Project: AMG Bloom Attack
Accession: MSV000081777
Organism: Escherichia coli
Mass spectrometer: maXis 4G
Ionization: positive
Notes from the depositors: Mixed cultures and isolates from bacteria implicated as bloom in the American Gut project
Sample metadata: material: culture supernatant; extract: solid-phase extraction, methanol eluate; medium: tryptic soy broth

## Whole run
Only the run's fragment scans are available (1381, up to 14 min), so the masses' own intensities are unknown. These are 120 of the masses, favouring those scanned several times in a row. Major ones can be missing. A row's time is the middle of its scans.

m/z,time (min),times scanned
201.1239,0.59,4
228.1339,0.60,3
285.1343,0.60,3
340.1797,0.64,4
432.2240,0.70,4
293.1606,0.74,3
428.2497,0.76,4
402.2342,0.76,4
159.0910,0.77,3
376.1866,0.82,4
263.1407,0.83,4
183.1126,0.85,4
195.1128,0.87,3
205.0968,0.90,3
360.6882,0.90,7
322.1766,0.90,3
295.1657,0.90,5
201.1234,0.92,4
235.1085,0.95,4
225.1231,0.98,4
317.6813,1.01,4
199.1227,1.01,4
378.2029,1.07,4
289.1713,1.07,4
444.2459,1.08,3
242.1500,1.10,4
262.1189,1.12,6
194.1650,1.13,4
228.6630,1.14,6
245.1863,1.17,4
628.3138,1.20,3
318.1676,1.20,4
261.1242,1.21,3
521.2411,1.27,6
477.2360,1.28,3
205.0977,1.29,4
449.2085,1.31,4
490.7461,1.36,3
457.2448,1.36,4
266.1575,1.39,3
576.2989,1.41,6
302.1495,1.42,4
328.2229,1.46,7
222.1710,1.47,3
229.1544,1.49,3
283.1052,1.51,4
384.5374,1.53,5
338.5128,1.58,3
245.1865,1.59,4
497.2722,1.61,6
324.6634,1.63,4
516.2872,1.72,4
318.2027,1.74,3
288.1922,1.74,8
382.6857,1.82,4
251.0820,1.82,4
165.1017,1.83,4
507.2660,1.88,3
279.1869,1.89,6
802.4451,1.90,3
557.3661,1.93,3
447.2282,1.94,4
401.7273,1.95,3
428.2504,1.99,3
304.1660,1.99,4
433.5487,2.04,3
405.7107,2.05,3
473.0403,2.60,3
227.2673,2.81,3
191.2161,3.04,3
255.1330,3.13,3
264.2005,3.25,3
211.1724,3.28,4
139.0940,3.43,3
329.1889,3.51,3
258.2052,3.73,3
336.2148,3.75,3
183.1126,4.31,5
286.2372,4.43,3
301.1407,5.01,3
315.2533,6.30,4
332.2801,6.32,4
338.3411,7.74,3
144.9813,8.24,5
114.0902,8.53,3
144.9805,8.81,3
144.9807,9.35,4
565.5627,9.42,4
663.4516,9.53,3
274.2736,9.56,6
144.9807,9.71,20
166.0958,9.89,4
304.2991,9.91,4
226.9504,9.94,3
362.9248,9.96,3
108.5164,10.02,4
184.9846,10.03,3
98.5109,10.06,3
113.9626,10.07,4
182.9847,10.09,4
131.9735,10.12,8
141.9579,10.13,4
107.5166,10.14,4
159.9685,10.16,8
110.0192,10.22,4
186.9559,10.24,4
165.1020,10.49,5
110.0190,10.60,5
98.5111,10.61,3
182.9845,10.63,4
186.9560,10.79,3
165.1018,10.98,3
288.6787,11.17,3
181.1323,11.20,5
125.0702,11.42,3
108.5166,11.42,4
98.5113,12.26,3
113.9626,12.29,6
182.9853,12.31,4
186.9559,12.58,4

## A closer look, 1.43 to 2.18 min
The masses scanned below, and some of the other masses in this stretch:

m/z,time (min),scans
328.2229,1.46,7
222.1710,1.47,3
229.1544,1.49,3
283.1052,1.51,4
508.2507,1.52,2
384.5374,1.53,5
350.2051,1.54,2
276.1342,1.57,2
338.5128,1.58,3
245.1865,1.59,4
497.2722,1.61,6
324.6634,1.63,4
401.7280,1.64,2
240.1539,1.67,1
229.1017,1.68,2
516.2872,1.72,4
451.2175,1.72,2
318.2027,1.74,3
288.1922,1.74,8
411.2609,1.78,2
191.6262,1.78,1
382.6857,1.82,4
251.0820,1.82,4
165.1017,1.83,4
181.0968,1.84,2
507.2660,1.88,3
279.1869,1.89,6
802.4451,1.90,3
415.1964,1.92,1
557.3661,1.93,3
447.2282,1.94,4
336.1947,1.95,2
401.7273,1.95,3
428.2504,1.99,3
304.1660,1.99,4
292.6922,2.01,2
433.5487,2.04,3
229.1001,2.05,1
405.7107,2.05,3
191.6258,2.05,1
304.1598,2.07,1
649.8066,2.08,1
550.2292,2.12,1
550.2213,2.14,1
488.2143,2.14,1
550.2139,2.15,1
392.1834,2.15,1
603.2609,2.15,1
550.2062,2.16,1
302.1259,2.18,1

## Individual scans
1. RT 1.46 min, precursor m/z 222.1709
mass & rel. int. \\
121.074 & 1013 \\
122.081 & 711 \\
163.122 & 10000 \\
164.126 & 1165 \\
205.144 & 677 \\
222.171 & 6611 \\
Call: C11H20N5+; most likely C11H19N5 as [M+H]+. No structure assigned.
Annotated peaks: 163.122 C10H15N2+ (CH5N3 lost); 205.144 C11H17N4+ (NH3 lost); 222.171 C11H20N5+ precursor

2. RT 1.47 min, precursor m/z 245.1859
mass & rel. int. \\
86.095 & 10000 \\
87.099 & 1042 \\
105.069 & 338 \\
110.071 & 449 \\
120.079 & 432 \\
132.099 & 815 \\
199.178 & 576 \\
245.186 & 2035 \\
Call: C12H24N2O3, [M+H]+: Leucylleucine or an isomer (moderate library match). C(CC(C)C)(NC(=O)C(N)CC(C)C)C(=O)O The isomer H-Leu-Ile-OH (CCC(C)C(NC(=O)C(N)CC(C)C)C(=O)O) fits about as well.
Annotated peaks: 86.095 C5H12N+; 199.178 C11H23N2O+ (CH2O2 lost); 245.186 C12H25N2O3+ precursor

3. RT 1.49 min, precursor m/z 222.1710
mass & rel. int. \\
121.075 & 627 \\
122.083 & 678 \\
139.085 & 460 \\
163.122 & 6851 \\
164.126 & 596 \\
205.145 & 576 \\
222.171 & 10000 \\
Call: C11H20N5+; most likely C11H19N5 as [M+H]+. No structure assigned. Likely class: Diazines.
Annotated peaks: 121.075 C7H9N2+; 163.122 C10H15N2+ (CH5N3 lost); 205.145 C11H17N4+ (NH3 lost); 222.171 C11H20N5+ precursor

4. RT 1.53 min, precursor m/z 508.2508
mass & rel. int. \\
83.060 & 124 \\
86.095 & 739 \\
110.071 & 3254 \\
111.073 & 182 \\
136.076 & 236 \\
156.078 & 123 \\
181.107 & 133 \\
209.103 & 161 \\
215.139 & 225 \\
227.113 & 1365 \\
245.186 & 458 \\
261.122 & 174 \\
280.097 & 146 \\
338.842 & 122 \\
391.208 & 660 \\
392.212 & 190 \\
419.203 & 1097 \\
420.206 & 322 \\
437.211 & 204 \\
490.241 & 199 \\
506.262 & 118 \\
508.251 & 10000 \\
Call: C22H34N7O7+; most likely C22H33N7O7 as [M+H]+. No structure assigned.
Structure candidates for C22H33N7O7 [M+H]+, most likely first: CCC(C)C(NC(=O)CNC(=O)C1CCC(=O)N1)C(=O)NC(Cc1cnc[nH]1)C(=O)NC(C)C(=O)O (in silico) 0.21; other 0.79
Annotated peaks: 86.095 C5H12N+; 110.071 C5H8N3+; 136.076 C8H10NO+; 215.139 C10H19N2O3+; 245.186 C12H25N2O3+; 261.122 C14H17N2O3+; 391.208 C18H27N6O4+; 419.203 C19H27N6O5+ (C3H7NO2 lost); 437.211 C19H29N6O6+ (C3H5NO lost); 490.241 C22H32N7O6+ (H2O lost); 508.251 C22H34N7O7+ precursor

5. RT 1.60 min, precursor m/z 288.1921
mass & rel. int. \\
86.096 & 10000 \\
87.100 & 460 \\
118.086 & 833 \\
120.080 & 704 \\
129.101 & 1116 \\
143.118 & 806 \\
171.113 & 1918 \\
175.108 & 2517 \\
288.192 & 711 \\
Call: C13H26N3O4+; most likely C13H25N3O4 as [M+H]+. No structure assigned. Likely class: Polypeptides.
Structure candidates for C13H25N3O4 [M+H]+, most likely first: Leu-Gly-Val, CC(C)CC(N)C(=O)NCC(=O)NC(C(=O)O)C(C)C 0.28; Ile-Gly-Val, CCC(C)C(N)C(=O)NCC(=O)NC(C(=O)O)C(C)C 0.17; other 0.55
Annotated peaks: 86.096 C5H12N+; 118.086 C5H12NO2+; 120.080 C8H10N+; 129.101 C6H13N2O+; 143.118 C7H15N2O+; 171.113 C8H15N2O2+; 175.108 C7H15N2O3+; 288.192 C13H26N3O4+ precursor

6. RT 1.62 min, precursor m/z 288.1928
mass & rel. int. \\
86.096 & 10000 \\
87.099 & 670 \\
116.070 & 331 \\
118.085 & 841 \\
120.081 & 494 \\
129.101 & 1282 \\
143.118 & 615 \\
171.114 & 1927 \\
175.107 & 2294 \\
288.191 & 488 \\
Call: C13H26N3O4+; most likely C13H25N3O4 as [M+H]+. No structure assigned.
Structure candidates for C13H25N3O4 [M+H]+, most likely first: Leu-Gly-Val, CC(C)CC(N)C(=O)NCC(=O)NC(C(=O)O)C(C)C 0.28; Ile-Gly-Val, CCC(C)C(N)C(=O)NCC(=O)NC(C(=O)O)C(C)C 0.17; other 0.55
Annotated peaks: 86.096 C5H12N+; 118.085 C5H12NO2+; 120.081 C8H10N+; 129.101 C6H13N2O+; 143.118 C7H15N2O+; 175.107 C7H15N2O3+; 288.191 C13H26N3O4+ precursor

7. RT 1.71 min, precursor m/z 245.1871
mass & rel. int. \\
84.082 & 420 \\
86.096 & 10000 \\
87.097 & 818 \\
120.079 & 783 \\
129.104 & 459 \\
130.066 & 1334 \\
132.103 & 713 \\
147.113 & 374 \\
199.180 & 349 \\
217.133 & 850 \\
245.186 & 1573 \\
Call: C12H25N2O3+; most likely C12H24N2O3 as [M+H]+. No structure assigned.
Annotated peaks: 86.096 C5H12N+; 120.079 C8H10N+; 130.066 C9H8N+; 132.103 C6H14NO2+; 245.186 C12H25N2O3+ precursor

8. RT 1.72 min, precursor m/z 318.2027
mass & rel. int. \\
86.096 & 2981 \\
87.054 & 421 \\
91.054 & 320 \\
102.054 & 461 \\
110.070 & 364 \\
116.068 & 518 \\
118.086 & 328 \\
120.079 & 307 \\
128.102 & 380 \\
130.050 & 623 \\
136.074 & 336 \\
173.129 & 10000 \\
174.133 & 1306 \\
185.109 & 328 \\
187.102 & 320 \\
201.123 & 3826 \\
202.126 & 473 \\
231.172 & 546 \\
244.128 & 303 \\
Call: C14H28N3O5+; most likely C14H27N3O5 as [M+H]+. No structure assigned.
Structure candidates for C14H27N3O5 [M+H]+, most likely first: Ser-Leu-Val, CC(C)CC(NC(=O)C(N)CO)C(=O)NC(C(=O)O)C(C)C 0.19; Ser-Ile-Val, CCC(C)C(NC(=O)C(N)CO)C(=O)NC(C(=O)O)C(C)C 0.11; other 0.70
Annotated peaks: 86.096 C5H12N+; 87.054 C3H7N2O+; 102.054 C4H8NO2+; 130.050 C5H8NO3+; 173.129 C8H17N2O2+; 201.123 C9H17N2O3+

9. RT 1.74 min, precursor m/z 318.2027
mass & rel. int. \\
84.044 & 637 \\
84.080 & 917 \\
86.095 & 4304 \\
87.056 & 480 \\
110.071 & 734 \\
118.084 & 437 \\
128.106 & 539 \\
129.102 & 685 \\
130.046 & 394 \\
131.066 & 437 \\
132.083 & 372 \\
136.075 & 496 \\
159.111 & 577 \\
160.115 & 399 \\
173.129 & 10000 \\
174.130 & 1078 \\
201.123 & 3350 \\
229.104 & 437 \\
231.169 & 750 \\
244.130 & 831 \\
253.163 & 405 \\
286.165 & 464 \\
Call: C14H28N3O5+; most likely C14H27N3O5 as [M+H]+. No structure assigned.
Structure candidates for C14H27N3O5 [M+H]+, most likely first: Ser-Leu-Val, CC(C)CC(NC(=O)C(N)CO)C(=O)NC(C(=O)O)C(C)C 0.19; Ser-Ile-Val, CCC(C)C(NC(=O)C(N)CO)C(=O)NC(C(=O)O)C(C)C 0.11; other 0.70
Annotated peaks: 84.044 C4H6NO+; 84.080 C5H10N+; 86.095 C5H12N+; 87.056 C3H7N2O+; 110.071 C5H8N3+; 128.106 C7H14NO+; 129.102 C6H13N2O+; 136.075 C8H10NO+; 173.129 C8H17N2O2+; 201.123 C9H17N2O3+; 231.169 C11H23N2O3+ (C3H5NO2 lost)

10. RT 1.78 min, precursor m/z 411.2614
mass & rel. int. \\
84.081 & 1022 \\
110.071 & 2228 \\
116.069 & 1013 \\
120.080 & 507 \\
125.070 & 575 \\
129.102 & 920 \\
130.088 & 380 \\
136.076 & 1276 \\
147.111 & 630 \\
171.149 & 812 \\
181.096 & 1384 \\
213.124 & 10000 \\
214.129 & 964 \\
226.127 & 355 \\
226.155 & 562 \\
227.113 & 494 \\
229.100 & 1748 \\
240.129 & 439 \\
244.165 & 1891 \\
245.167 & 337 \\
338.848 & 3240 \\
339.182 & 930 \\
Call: C20H35N4O5+; most likely C20H34N4O5 as [M+H]+. No structure assigned. Likely class: Polypeptides.
Structure candidates for C20H34N4O5 [M+H]+, most likely first: CC(C)C(N)C(=O)NC(C(=O)N1CCCC1C(=O)N1CCCC1C(=O)O)C(C)C 0.20; other 0.80
Annotated peaks: 84.081 C5H10N+; 110.071 C5H8N3+; 120.080 C8H10N+; 125.070 C6H9N2O+; 129.102 C6H13N2O+; 136.076 C8H10NO+; 147.111 C6H15N2O2+; 171.149 C9H19N2O+; 181.096 C9H13N2O2+; 213.124 C10H17N2O3+; 226.155 C11H20N3O2+; 227.113 C9H15N4O3+; 244.165 C11H22N3O3+

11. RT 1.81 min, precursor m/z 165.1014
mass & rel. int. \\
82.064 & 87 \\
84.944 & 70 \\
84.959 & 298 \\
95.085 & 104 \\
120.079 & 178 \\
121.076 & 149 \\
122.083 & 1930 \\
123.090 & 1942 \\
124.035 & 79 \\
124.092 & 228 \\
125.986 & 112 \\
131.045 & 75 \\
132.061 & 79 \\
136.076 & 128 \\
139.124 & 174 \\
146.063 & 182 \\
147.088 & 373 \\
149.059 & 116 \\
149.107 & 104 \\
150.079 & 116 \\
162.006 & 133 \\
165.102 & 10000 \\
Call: C9H13N2O+; most likely C9H12N2O as [M+H]+. No structure assigned. Likely class: Diazines.
Annotated peaks: 82.064 C5H8N+ (C4H5NO lost); 95.085 C7H11+ (C2H2N2O lost); 120.079 C8H10N+ (CH3NO lost); 121.076 C7H9N2+ (C2H4O lost); 123.090 C7H11N2+ (C2H2O lost); 136.076 C8H10NO+ (CH3N lost); 165.102 C9H13N2O+ precursor

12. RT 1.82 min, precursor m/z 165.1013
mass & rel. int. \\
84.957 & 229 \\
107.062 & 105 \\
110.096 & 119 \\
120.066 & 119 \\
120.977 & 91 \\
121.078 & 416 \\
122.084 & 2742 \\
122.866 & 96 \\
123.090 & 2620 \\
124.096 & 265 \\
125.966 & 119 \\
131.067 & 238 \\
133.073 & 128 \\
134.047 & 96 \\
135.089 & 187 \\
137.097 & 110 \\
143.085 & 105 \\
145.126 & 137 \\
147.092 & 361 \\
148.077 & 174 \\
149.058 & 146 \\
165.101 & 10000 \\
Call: C9H13N2O+; most likely C9H12N2O as [M+H]+. No structure assigned.
Annotated peaks: 110.096 C7H12N+ (C2HNO lost); 123.090 C7H11N2+ (C2H2O lost); 147.092 C9H11N2+ (H2O lost); 148.077 C9H10NO+ (NH3 lost); 165.101 C9H13N2O+ precursor

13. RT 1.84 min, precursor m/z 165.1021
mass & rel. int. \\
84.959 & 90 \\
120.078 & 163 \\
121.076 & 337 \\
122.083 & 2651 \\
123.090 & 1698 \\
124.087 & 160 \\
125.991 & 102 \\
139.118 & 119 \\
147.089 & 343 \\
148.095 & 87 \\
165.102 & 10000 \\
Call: C9H13N2O+; most likely C9H12N2O as [M+H]+. No structure assigned.
Annotated peaks: 121.076 C7H9N2+ (C2H4O lost); 123.090 C7H11N2+ (C2H2O lost); 165.102 C9H13N2O+ precursor

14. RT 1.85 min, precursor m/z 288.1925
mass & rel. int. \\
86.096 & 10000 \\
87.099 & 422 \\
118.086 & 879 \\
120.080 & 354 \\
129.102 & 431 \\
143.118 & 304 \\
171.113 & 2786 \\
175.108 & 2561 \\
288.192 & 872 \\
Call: C13H26N3O4+; most likely C13H25N3O4 as [M+H]+. No structure assigned.
Structure candidates for C13H25N3O4 [M+H]+, most likely first: Leu-Gly-Val, CC(C)CC(N)C(=O)NCC(=O)NC(C(=O)O)C(C)C 0.28; Ile-Gly-Val, CCC(C)C(N)C(=O)NCC(=O)NC(C(=O)O)C(C)C 0.17; other 0.55
Annotated peaks: 86.096 C5H12N+; 118.086 C5H12NO2+; 129.102 C6H13N2O+; 171.113 C8H15N2O2+; 175.108 C7H15N2O3+; 288.192 C13H26N3O4+ precursor

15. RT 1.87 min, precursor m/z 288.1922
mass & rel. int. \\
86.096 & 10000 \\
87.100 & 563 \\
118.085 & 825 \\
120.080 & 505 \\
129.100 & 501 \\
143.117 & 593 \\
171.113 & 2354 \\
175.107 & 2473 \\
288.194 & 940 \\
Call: C13H26N3O4+; most likely C13H25N3O4 as [M+H]+. No structure assigned. Likely class: Polypeptides.
Structure candidates for C13H25N3O4 [M+H]+, most likely first: Leu-Gly-Val, CC(C)CC(N)C(=O)NCC(=O)NC(C(=O)O)C(C)C 0.28; Ile-Gly-Val, CCC(C)C(N)C(=O)NCC(=O)NC(C(=O)O)C(C)C 0.17; other 0.55
Annotated peaks: 86.096 C5H12N+; 118.085 C5H12NO2+; 120.080 C8H10N+; 143.117 C7H15N2O+; 171.113 C8H15N2O2+; 175.107 C7H15N2O3+; 288.194 C13H26N3O4+ precursor

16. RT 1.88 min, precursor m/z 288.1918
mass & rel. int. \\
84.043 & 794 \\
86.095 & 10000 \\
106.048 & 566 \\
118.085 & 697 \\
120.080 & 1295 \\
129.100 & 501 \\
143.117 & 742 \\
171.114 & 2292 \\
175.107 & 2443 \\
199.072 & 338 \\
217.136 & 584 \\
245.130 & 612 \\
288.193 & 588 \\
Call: C13H26N3O4+; most likely C13H25N3O4 as [M+H]+. No structure assigned. Likely class: Polypeptides.
Structure candidates for C13H25N3O4 [M+H]+, most likely first: Leu-Gly-Val, CC(C)CC(N)C(=O)NCC(=O)NC(C(=O)O)C(C)C 0.28; Ile-Gly-Val, CCC(C)C(N)C(=O)NCC(=O)NC(C(=O)O)C(C)C 0.17; other 0.55
Annotated peaks: 84.043 C4H6NO+; 86.095 C5H12N+; 106.048 C3H8NO3+; 118.085 C5H12NO2+; 120.080 C8H10N+; 143.117 C7H15N2O+; 171.114 C8H15N2O2+; 175.107 C7H15N2O3+; 288.193 C13H26N3O4+ precursor

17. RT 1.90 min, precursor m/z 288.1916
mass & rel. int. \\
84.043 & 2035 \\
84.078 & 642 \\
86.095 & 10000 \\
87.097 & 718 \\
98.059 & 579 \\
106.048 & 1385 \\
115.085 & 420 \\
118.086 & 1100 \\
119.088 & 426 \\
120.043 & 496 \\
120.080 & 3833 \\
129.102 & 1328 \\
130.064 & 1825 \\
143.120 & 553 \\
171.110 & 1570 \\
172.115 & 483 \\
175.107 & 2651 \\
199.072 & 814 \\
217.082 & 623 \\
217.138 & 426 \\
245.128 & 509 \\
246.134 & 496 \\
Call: C13H26N3O4+; most likely C13H25N3O4 as [M+H]+. No structure assigned.
Structure candidates for C13H25N3O4 [M+H]+, most likely first: Leu-Gly-Val, CC(C)CC(N)C(=O)NCC(=O)NC(C(=O)O)C(C)C 0.27; Ile-Gly-Val, CCC(C)C(N)C(=O)NCC(=O)NC(C(=O)O)C(C)C 0.17; other 0.56
Annotated peaks: 84.043 C4H6NO+; 86.095 C5H12N+; 98.059 C5H8NO+; 106.048 C3H8NO3+; 115.085 C5H11N2O+; 118.086 C5H12NO2+; 120.043 C7H6NO+; 120.080 C8H10N+; 129.102 C6H13N2O+; 130.064 C9H8N+; 175.107 C7H15N2O3+

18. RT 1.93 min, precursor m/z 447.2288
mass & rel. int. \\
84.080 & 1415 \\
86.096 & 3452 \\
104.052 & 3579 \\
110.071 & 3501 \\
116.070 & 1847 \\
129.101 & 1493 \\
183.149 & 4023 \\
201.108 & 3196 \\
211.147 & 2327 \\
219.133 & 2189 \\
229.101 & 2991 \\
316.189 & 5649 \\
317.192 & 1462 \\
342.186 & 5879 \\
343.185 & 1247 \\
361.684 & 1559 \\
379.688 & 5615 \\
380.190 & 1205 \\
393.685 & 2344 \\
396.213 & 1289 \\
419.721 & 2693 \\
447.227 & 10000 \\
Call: C19H35N4O6S+; most likely C19H34N4O6S as [M+H]+. No structure assigned.
Structure candidates for C19H34N4O6S [M+H]+, most likely first: CSCCC(N)C(=O)N1CCCC1C(=O)NC(CC(C)C)C(=O)NC(CO)C(=O)O (in silico) 0.08; CCC(C)C(NC(=O)C1CCCN1C(=O)C(N)CCSC)C(=O)NC(CO)C(=O)O (in silico) 0.07; other 0.85
Annotated peaks: 84.080 C5H10N+; 86.096 C5H12N+; 104.052 C4H10NS+; 110.071 C5H8N3+; 116.070 C5H10NO2+; 129.101 C6H13N2O+; 183.149 C10H19N2O+; 211.147 C16H19+; 219.133 C9H19N2O4+; 342.186 C16H28N3O3S+; 447.227 C19H35N4O6S+ precursor

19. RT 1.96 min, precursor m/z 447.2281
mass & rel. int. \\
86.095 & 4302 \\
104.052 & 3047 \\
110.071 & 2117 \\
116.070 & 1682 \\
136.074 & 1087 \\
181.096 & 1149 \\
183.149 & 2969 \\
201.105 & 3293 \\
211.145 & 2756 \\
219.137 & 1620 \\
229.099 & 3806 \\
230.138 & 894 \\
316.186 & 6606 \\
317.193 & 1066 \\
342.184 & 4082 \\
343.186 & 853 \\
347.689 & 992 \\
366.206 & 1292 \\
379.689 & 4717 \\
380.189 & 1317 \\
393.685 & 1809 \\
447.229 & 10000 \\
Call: C19H35N4O6S+; most likely C19H34N4O6S as [M+H]+. No structure assigned.
Structure candidates for C19H34N4O6S [M+H]+, most likely first: CSCCC(N)C(=O)N1CCCC1C(=O)NC(CC(C)C)C(=O)NC(CO)C(=O)O (in silico) 0.08; CCC(C)C(NC(=O)C1CCCN1C(=O)C(N)CCSC)C(=O)NC(CO)C(=O)O (in silico) 0.07; other 0.85
Annotated peaks: 86.095 C5H12N+; 104.052 C4H10NS+; 110.071 C5H8N3+; 116.070 C5H10NO2+; 181.096 C9H13N2O2+; 183.149 C10H19N2O+; 201.105 C9H17N2OS+; 219.137 C14H19O2+; 230.138 C11H20NO4+; 342.184 C16H28N3O3S+; 366.206 C15H32N3O5S+ (C4H3NO lost); 447.229 C19H35N4O6S+ precursor

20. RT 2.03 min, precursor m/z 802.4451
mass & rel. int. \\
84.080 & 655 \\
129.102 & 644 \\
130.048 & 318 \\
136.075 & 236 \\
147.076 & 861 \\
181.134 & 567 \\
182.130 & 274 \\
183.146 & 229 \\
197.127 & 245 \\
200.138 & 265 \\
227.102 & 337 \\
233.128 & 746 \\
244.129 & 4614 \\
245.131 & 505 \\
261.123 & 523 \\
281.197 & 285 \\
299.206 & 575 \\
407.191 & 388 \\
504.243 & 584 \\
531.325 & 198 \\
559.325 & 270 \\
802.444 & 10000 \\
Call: Tentatively CC(NC(=O)C(N)CCCCN)C(=O)NC(C(=O)N1CCCC1C(=O)NC(Cc1ccc(O)cc1)C(=O)N1CCCC1C(=O)NC(CCC(N)=O)C(=O)O)C(C)C or a related isomer (C38H59N9O10, [M+H]+).
Annotated peaks: 84.080 C5H10N+; 129.102 C6H13N2O+; 136.075 C8H10NO+; 147.076 C5H11N2O3+; 181.134 C10H17N2O+; 233.128 C13H17N2O2+; 261.123 C14H17N2O3+; 299.206 C14H27N4O3+; 802.444 C38H60N9O10+ precursor

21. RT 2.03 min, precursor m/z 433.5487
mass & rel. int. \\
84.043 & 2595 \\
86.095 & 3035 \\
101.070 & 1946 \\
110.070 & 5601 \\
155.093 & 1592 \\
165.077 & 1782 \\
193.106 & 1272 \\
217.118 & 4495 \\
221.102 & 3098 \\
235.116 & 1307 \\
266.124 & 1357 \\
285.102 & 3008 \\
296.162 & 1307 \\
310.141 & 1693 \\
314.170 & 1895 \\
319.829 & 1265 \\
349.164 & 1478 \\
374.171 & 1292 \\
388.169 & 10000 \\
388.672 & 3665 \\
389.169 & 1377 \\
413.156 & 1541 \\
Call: Low-mass fragments fit 101.070 C4H9N2O+, 86.095 C5H12N+. Often a marker: 86.095 (leucine or isoleucine immonium); isomers are possible.

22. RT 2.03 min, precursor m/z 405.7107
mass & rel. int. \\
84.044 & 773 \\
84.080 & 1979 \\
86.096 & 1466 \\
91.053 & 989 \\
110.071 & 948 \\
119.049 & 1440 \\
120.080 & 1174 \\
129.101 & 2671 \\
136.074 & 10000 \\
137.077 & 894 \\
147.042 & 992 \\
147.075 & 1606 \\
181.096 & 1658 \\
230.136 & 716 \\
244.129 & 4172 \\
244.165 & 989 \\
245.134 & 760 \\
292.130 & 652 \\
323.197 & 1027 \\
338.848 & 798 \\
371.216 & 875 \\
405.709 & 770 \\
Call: Low-mass fragments fit 86.096 C5H12N+, 84.080 C5H10N+, 84.044 C4H6NO+. Often a marker: 84.080 (lysine or pipecolate immonium); isomers are possible.

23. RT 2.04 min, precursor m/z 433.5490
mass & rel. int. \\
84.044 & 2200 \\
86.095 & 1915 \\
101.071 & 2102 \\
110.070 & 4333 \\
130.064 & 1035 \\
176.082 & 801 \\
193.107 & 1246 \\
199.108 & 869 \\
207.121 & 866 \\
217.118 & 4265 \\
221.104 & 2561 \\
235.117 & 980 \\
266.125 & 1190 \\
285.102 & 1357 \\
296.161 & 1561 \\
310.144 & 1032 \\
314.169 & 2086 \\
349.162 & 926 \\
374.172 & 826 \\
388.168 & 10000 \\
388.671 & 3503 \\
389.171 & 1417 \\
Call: Low-mass fragments fit 101.071 C4H9N2O+, 86.095 C5H12N+. Often a marker: 86.095 (leucine or isoleucine immonium); isomers are possible.

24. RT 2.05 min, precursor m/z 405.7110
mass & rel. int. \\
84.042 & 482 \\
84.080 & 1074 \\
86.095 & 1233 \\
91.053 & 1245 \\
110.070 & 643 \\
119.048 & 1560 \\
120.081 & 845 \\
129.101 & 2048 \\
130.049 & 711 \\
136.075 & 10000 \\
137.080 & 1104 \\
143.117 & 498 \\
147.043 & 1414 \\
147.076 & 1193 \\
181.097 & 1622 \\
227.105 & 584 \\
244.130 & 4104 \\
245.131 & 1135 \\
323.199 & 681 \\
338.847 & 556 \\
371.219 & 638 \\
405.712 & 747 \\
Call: Low-mass fragments fit 120.081 C8H10N+, 86.095 C5H12N+, 84.080 C5H10N+.

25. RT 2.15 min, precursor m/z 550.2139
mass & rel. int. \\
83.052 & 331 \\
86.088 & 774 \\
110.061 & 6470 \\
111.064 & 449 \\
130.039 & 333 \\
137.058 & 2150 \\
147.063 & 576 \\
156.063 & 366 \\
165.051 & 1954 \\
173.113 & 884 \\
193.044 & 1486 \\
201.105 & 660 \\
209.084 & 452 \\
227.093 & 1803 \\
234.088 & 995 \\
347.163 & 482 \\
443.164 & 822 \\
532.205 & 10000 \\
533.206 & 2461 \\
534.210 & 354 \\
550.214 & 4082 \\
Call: Ranked ion formulas (unconfirmed): C30H30F2N3O5+ 0.25. Losses from the precursor: H2O to 532.205.

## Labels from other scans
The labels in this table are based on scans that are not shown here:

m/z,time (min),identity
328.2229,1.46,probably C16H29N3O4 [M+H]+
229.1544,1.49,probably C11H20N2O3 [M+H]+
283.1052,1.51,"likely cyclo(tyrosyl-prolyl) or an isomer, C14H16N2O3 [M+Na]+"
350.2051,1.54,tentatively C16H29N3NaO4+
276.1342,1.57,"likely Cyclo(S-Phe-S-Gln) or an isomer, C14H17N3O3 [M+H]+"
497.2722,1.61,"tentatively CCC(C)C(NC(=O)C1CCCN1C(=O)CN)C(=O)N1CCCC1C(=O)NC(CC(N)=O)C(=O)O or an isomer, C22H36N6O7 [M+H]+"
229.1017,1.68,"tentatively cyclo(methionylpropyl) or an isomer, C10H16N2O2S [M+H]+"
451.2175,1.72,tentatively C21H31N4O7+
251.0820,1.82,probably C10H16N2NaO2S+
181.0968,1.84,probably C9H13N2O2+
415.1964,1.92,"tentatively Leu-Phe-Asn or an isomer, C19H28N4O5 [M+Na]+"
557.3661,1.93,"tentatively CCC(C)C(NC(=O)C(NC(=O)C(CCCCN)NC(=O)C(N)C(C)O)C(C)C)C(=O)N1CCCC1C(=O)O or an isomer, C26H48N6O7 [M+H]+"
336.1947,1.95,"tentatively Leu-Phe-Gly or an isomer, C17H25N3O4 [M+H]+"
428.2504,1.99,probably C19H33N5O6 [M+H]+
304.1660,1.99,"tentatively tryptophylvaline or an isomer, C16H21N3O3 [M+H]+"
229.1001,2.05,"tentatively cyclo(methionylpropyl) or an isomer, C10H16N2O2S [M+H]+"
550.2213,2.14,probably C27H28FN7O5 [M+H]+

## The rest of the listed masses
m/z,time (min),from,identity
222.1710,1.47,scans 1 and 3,probably C11H19N5 [M+H]+
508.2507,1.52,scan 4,probably C22H33N7O7 [M+H]+
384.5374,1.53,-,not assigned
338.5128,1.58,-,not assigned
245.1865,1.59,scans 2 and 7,"tentatively Leucylleucine or an isomer, C12H24N2O3 [M+H]+"
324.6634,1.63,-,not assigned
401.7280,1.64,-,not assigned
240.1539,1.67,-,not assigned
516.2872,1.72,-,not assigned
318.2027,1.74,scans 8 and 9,probably C14H27N3O5 [M+H]+
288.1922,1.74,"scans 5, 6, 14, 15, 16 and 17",probably C13H25N3O4 [M+H]+
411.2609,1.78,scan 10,probably C20H34N4O5 [M+H]+
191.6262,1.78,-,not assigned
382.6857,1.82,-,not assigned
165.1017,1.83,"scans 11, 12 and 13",probably C9H12N2O [M+H]+
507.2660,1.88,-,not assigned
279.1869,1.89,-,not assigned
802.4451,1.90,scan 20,"tentatively CC(NC(=O)C(N)CCCCN)C(=O)NC(C(=O)N1CCCC1C(=O)NC(Cc1ccc(O)cc1)C(=O)N1CCCC1C(=O)NC(CCC(N)=O)C(=O)O)C(C)C or an isomer, C38H59N9O10 [M+H]+"
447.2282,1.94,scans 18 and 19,probably C19H34N4O6S [M+H]+
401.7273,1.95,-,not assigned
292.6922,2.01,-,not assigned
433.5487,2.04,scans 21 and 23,not assigned
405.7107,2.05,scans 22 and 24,not assigned
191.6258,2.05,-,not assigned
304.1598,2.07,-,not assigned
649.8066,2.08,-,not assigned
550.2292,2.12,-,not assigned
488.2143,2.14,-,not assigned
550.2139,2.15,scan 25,not assigned
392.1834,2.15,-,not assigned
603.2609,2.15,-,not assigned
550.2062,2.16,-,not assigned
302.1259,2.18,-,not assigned